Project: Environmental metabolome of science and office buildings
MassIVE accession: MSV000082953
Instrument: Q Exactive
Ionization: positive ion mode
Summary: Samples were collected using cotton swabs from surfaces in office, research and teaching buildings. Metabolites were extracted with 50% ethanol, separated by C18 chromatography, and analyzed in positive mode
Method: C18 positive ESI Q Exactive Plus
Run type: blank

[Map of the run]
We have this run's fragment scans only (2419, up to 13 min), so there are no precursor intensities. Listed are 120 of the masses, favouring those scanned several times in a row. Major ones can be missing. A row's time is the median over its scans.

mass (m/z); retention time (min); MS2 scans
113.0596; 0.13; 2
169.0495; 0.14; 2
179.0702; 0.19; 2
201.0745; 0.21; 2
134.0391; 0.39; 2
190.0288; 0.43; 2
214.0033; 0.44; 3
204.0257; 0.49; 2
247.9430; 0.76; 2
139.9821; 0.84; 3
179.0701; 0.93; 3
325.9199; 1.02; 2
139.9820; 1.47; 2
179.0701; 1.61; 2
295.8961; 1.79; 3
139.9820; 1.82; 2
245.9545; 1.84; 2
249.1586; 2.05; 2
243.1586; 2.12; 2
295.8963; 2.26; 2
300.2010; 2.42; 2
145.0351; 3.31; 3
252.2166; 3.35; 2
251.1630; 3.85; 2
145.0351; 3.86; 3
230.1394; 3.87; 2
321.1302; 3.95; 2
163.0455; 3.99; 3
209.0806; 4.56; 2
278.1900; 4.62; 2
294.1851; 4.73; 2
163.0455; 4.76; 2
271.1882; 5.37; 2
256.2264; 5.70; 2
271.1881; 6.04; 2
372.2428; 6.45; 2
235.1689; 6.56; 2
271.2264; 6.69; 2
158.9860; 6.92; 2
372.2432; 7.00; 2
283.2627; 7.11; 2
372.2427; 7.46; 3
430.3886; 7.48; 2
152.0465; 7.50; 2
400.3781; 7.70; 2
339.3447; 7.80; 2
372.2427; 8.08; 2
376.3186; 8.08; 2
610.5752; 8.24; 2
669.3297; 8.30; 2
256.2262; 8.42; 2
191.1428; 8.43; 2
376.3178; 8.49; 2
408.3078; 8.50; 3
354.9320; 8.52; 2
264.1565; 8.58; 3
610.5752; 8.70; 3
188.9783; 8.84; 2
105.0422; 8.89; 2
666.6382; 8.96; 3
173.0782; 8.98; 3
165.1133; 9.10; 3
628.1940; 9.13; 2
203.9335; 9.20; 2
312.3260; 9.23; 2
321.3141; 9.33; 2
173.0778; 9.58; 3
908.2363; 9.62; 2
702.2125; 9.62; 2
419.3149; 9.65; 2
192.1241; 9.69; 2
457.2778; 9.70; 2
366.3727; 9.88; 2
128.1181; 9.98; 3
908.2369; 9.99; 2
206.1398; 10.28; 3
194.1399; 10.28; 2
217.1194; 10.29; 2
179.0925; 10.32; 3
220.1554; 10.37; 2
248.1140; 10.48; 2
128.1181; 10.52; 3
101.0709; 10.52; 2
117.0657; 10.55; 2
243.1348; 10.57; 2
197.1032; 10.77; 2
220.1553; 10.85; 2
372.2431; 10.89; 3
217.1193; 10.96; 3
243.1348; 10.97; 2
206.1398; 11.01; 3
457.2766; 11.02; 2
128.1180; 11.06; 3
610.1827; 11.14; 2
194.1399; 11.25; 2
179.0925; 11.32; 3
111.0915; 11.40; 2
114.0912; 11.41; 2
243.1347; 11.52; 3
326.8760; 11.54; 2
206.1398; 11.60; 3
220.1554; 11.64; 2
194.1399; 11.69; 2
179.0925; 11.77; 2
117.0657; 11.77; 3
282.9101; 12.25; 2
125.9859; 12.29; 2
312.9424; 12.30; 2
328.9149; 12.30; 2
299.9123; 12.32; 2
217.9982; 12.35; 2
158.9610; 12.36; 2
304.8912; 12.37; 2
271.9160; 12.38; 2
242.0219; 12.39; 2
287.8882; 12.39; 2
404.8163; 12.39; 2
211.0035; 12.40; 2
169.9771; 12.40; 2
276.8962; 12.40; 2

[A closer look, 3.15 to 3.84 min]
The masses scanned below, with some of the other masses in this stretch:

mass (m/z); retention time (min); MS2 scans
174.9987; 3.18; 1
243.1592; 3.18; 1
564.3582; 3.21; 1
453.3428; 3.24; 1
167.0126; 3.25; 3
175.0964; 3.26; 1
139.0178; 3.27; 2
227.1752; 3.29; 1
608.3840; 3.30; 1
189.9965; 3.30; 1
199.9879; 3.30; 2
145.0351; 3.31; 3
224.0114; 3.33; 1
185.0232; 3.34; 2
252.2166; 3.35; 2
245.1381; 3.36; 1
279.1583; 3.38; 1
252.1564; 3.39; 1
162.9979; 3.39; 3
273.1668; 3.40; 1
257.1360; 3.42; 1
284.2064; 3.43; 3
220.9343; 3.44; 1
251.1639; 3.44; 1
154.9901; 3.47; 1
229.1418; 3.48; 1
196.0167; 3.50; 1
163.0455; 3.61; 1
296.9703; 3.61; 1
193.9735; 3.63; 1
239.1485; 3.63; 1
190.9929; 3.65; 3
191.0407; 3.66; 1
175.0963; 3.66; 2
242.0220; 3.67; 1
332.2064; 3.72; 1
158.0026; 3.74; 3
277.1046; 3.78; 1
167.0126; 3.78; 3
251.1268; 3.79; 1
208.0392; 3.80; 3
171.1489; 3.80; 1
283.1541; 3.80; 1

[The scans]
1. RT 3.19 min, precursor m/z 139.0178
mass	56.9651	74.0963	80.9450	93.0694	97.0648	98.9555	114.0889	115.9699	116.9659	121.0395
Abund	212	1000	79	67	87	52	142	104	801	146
Unassigned.

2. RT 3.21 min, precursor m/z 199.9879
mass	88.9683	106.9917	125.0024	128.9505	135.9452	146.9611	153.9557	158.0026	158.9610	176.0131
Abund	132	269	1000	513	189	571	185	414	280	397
Probably not a sample metabolite as such: iron adduct ion, FeC5H8N2O3+.

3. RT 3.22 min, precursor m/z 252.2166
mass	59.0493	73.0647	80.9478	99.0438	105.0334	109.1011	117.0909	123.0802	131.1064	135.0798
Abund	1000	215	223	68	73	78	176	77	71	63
C12H30NO4+; most likely C12H26O4 as [M+NH4]+. No structure assigned. A better scan would help confirm this.
Peak formulas, by exact mass: 59.0493: C3H7O+; 73.0647: C4H9O+; 99.0438: C5H7O2+; 109.1011: C8H13+; 117.0909: C6H13O2+; 123.0802: C8H11O+; 131.1064: C7H15O2+

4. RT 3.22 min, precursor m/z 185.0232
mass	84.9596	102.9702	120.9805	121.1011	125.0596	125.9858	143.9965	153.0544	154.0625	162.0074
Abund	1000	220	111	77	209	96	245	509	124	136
Not annotated.

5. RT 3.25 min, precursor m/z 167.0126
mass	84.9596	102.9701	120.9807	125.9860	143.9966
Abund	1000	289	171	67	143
Reads as inorganic or metal-containing ion.

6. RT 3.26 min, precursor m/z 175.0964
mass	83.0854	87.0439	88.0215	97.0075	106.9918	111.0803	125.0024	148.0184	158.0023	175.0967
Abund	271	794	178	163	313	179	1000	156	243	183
Best ion formula, uncertain: C8H15O4+. Some main peaks are unassigned, so the spectrum may be mixed.

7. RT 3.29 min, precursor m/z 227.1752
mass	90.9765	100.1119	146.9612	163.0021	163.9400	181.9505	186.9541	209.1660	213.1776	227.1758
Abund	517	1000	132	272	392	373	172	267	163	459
Best ion formula, uncertain: C12H23N2O2+. Some main peaks are unassigned, so the spectrum may be mixed.

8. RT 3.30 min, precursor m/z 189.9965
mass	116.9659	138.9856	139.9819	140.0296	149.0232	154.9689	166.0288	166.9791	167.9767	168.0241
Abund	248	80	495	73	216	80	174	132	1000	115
Reads as inorganic or metal-containing ion.

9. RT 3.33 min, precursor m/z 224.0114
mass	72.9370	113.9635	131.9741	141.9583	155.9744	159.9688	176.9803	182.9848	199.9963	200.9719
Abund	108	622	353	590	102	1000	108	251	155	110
Reads as inorganic or metal-containing ion.

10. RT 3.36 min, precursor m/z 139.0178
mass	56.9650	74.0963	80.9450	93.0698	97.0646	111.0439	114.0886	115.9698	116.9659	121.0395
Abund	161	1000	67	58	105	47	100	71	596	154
Unknown.

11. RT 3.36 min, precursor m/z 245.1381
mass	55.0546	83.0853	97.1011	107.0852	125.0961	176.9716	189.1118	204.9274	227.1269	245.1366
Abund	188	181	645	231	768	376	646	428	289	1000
Composition C12H21O5+; not identified further. A better scan would help confirm this.
Peak formulas, by exact mass: 55.0546: C4H7+; 83.0853: C6H11+; 97.1011: C7H13+; 107.0852: C8H11+; 125.0961: C8H13O+; 189.1118: C9H17O4+ (loss of C3H4O); 227.1269: C12H19O4+ (loss of H2O); 245.1366: precursor

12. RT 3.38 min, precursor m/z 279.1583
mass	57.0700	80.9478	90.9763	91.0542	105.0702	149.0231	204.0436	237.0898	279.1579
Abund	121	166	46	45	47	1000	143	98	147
Best ion formula, uncertain: C16H23O4+. Class: Benzene and substituted derivatives.
Peak formulas, by exact mass: 57.0700: C4H9+; 91.0542: C7H7+; 105.0702: C8H9+; 149.0231: C8H5O3+; 279.1579: precursor
Ranked candidates for C16H22O4 [M+H]+: O=C1CCC2(CC1)OOC1(O2)C2CC3CC(C2)CC1C3: 0.13; Diisobutyl phthalate, CC(C)COC(=O)c1ccccc1C(=O)OCC(C)C: 0.10; Dibutyl phthalate, CCCCOC(=O)c1ccccc1C(=O)OCCCC: 0.05; other: 0.72

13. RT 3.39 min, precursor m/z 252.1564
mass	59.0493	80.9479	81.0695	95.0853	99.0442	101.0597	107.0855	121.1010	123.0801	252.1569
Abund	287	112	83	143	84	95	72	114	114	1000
Fragments with one fitting formula: 101.0597 C5H9O2+, 99.0442 C5H7O2+, 95.0853 C7H11+, 81.0695 C6H9+, 59.0493 C3H7O+.

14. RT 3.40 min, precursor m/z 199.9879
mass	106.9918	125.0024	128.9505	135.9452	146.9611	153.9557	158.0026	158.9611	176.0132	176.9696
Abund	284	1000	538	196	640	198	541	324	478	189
Probably not a sample metabolite as such: iron adduct ion, FeC5H8N2O3+.

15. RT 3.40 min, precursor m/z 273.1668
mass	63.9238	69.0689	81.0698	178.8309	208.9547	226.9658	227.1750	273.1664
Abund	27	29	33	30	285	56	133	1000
Composition C12H26NaO5+; not identified further. Another ion of the same compound would help confirm this.

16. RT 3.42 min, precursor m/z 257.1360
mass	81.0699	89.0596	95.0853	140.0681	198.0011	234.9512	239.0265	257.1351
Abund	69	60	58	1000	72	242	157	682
Best ion formula, uncertain: C11H22NaO5+. Another ion of the same compound would help confirm this. Some main peaks are unassigned, so the spectrum may be mixed.

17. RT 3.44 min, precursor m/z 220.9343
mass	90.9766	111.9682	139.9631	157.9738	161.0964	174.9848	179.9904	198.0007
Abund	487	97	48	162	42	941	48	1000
Reads as inorganic or metal-containing ion.

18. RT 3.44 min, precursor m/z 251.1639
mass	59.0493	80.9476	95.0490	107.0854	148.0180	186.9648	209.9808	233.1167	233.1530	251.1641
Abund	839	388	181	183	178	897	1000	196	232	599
C15H23O3+; most likely C15H22O3 as [M+H]+. No structure assigned.
Peak formulas, by exact mass: 59.0493: C3H7O+; 95.0490: C6H7O+; 107.0854: C8H11+; 233.1530: C15H21O2+ (loss of H2O); 251.1641: precursor

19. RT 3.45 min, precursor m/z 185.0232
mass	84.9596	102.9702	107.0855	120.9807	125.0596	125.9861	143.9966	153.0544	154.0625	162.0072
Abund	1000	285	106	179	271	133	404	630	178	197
No confident match or formula.

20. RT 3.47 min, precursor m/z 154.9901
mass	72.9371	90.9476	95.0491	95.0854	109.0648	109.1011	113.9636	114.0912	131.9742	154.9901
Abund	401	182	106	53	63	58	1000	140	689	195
Reads as inorganic or metal-containing ion.

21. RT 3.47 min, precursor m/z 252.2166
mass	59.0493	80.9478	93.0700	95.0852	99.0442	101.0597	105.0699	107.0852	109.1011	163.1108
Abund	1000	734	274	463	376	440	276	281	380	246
Best ion formula, uncertain: C12H30NO4+. Another ion of the same compound would help confirm this.
Peak formulas, by exact mass: 59.0493: C3H7O+; 93.0700: C7H9+; 95.0852: C7H11+; 99.0442: C5H7O2+; 101.0597: C5H9O2+; 105.0699: C8H9+; 107.0852: C8H11+; 109.1011: C8H13+

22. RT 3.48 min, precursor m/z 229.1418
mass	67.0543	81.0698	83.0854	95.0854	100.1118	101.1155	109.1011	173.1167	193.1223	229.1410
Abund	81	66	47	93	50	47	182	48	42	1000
Fragments with one fitting formula: 109.1011 C8H13+, 100.1118 C6H14N+, 95.0854 C7H11+, 83.0854 C6H11+, 81.0698 C6H9+, 67.0543 C5H7+.

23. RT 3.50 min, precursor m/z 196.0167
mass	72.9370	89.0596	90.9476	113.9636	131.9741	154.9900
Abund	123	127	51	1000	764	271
Reads as inorganic or metal-containing ion.

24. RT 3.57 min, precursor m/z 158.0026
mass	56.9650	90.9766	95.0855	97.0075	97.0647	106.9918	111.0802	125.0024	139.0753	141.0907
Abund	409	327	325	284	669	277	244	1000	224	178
No confident match or formula.

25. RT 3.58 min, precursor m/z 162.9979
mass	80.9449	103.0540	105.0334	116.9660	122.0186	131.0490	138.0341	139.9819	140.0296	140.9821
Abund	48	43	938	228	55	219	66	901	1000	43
Reads as inorganic or metal-containing ion. A better scan would help confirm this.

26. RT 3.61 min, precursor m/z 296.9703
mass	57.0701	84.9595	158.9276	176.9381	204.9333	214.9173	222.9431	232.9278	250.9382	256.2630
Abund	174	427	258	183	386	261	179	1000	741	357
Reads as inorganic or metal-containing ion. A better scan would help confirm this.

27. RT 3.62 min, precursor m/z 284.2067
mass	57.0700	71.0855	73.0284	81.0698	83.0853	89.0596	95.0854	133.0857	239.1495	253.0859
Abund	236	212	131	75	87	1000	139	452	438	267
C12H30NO6+; most likely C12H26O6 as [M+NH4]+. No structure assigned.
Peak formulas, by exact mass: 57.0700: C4H9+; 71.0855: C5H11+; 73.0284: C3H5O2+; 81.0698: C6H9+; 83.0853: C6H11+; 89.0596: C4H9O2+; 95.0854: C7H11+; 133.0857: C6H13O3+; 239.1495: C10H23O6+ (loss of C2H7N)

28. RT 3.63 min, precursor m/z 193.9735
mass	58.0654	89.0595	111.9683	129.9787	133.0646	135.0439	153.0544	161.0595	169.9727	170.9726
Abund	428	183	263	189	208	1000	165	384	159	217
Unknown.

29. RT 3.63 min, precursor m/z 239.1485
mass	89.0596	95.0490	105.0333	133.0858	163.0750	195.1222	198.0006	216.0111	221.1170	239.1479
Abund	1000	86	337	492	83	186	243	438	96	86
[M+H]+ of C10H22O6; a weak lead is pentaethylene glycol, OCCOCCOCCOCCOCCO or something close to it.
Peak formulas, by exact mass: 89.0596: C4H9O2+; 95.0490: C6H7O+; 105.0333: C7H5O+; 133.0858: C6H13O3+; 195.1222: C8H19O5+ (loss of C2H4O); 239.1479: precursor
Ranked candidates for C10H22O6 [M+H]+: pentaethylene glycol, OCCOCCOCCOCCOCCO: 0.31; other: 0.69

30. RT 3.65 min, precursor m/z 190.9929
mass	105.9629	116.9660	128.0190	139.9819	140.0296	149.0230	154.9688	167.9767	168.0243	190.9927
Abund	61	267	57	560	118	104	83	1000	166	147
Reads as inorganic or metal-containing ion.

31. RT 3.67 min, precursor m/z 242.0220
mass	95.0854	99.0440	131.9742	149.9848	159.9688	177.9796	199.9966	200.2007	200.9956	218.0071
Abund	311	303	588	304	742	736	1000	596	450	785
Probably not a sample metabolite as such: iron adduct ion, FeC7H12N3O3+.

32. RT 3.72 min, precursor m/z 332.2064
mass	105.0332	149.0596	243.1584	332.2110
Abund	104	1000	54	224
Best ion formula, uncertain: C16H30NO6+. A better scan would help confirm this.
Peak formulas, by exact mass: 105.0332: C7H5O+; 149.0596: C9H9O2+; 243.1584: C13H23O4+ (loss of C3H7NO2)

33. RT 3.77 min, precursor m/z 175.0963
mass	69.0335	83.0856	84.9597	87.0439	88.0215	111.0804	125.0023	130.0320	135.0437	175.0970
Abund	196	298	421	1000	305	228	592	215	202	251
C8H15O4+; most likely C8H14O4 as [M+H]+. No structure assigned.

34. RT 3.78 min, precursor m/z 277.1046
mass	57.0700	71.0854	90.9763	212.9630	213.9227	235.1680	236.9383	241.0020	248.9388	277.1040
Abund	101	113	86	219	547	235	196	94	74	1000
Fragments with one fitting formula: 71.0854 C5H11+, 57.0700 C4H9+.

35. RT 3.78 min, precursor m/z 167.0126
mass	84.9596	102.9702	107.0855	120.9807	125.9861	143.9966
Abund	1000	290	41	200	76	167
Reads as inorganic or metal-containing ion.

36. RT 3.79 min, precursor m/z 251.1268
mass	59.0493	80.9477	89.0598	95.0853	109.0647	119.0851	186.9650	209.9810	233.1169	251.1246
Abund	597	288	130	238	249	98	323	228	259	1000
Neutral losses: H2O to 233.1169, C5H8O4 to 119.0851. Fragments with one fitting formula: 119.0851 C9H11+, 109.0647 C7H9O+, 95.0853 C7H11+, 89.0598 C4H9O2+, 59.0493 C3H7O+. Often a marker: 89.0598 (polyethylene glycol unit); isomers are possible.

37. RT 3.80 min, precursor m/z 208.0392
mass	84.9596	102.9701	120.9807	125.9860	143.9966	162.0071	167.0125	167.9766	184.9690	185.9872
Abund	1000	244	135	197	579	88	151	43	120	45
Probably not a sample metabolite as such: calcium adduct ion, CaC7H10N3O2+.

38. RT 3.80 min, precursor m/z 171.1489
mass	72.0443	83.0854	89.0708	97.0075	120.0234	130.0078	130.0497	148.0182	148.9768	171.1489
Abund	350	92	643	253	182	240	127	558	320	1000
C9H19N2O+; most likely C9H18N2O as [M+H]+. No structure assigned.

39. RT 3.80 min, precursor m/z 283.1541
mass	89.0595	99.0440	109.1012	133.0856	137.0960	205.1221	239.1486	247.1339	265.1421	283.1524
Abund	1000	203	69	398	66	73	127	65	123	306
Best ion formula, uncertain: C15H23O5+. A better scan would help confirm this.
Peak formulas, by exact mass: 89.0595: C4H9O2+; 99.0440: C5H7O2+; 109.1012: C8H13+; 133.0856: C6H13O3+; 137.0960: C9H13O+; 205.1221: C13H17O2+ (loss of C2H6O3); 265.1421: C15H21O4+ (loss of H2O); 283.1524: precursor

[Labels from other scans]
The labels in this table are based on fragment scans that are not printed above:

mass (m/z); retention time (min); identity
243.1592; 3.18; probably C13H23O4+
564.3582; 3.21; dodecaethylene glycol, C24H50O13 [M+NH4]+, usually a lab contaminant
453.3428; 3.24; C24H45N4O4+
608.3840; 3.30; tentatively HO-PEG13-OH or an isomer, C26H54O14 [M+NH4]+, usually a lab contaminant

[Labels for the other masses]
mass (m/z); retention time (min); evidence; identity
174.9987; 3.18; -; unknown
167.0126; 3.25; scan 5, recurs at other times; probably an inorganic or metal-containing ion (perhaps background, or a peak's tail)
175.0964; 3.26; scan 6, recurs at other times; tentatively C8H15O4+ (the spectrum may be mixed) (perhaps background, or a peak's tail)
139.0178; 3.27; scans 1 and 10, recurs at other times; unknown (perhaps background, or a peak's tail)
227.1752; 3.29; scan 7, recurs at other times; tentatively C12H23N2O2+ (the spectrum may be mixed) (perhaps background, or a peak's tail)
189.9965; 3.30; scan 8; probably an inorganic or metal-containing ion
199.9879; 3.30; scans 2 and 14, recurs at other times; probably an iron adduct ion (perhaps background, or a peak's tail)
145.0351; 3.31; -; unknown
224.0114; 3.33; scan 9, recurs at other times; probably an inorganic or metal-containing ion (perhaps background, or a peak's tail)
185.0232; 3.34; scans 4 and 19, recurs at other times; unknown (perhaps background, or a peak's tail)
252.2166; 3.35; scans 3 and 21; probably C12H26O4 [M+NH4]+
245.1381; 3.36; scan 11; probably C12H21O5+
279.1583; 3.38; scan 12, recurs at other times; tentatively C16H23O4+ (perhaps background, or a peak's tail)
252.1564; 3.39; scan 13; unknown
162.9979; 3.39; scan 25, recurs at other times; probably an inorganic or metal-containing ion (perhaps background, or a peak's tail)
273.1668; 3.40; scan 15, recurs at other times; probably C12H26NaO5+ (perhaps background, or a peak's tail)
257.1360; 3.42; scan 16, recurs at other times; tentatively C11H22NaO5+ (the spectrum may be mixed) (perhaps background, or a peak's tail)
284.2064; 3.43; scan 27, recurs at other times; probably C12H26O6 [M+NH4]+ (perhaps background, or a peak's tail)
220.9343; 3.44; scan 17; probably an inorganic or metal-containing ion
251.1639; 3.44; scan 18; probably C15H22O3 [M+H]+
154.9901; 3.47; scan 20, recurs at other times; probably an inorganic or metal-containing ion (perhaps background, or a peak's tail)
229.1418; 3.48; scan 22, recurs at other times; unknown (perhaps background, or a peak's tail)
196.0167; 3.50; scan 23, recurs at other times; probably an inorganic or metal-containing ion (perhaps background, or a peak's tail)
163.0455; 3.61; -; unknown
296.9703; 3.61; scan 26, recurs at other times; probably an inorganic or metal-containing ion (perhaps background, or a peak's tail)
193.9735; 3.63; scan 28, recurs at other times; unknown (perhaps background, or a peak's tail)
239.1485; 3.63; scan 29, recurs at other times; tentatively pentaethylene glycol or an isomer, C10H22O6 [M+H]+, usually a lab contaminant (perhaps background, or a peak's tail)
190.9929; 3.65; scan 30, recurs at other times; probably an inorganic or metal-containing ion (perhaps background, or a peak's tail)
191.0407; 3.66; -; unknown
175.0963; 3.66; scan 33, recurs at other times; probably C8H14O4 [M+H]+ (perhaps background, or a peak's tail)
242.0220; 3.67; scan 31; probably an iron adduct ion
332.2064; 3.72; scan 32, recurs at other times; tentatively C16H30NO6+ (perhaps background, or a peak's tail)
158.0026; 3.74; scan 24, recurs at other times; unknown (perhaps background, or a peak's tail)
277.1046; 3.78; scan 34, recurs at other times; unknown (perhaps background, or a peak's tail)
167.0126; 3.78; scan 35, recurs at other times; probably an inorganic or metal-containing ion (perhaps background, or a peak's tail)
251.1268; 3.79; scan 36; unknown
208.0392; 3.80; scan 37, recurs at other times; probably a calcium adduct ion (perhaps background, or a peak's tail)
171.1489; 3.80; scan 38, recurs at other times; probably C9H18N2O [M+H]+ (perhaps background, or a peak's tail)
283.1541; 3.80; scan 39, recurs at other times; tentatively C15H23O5+ (perhaps background, or a peak's tail)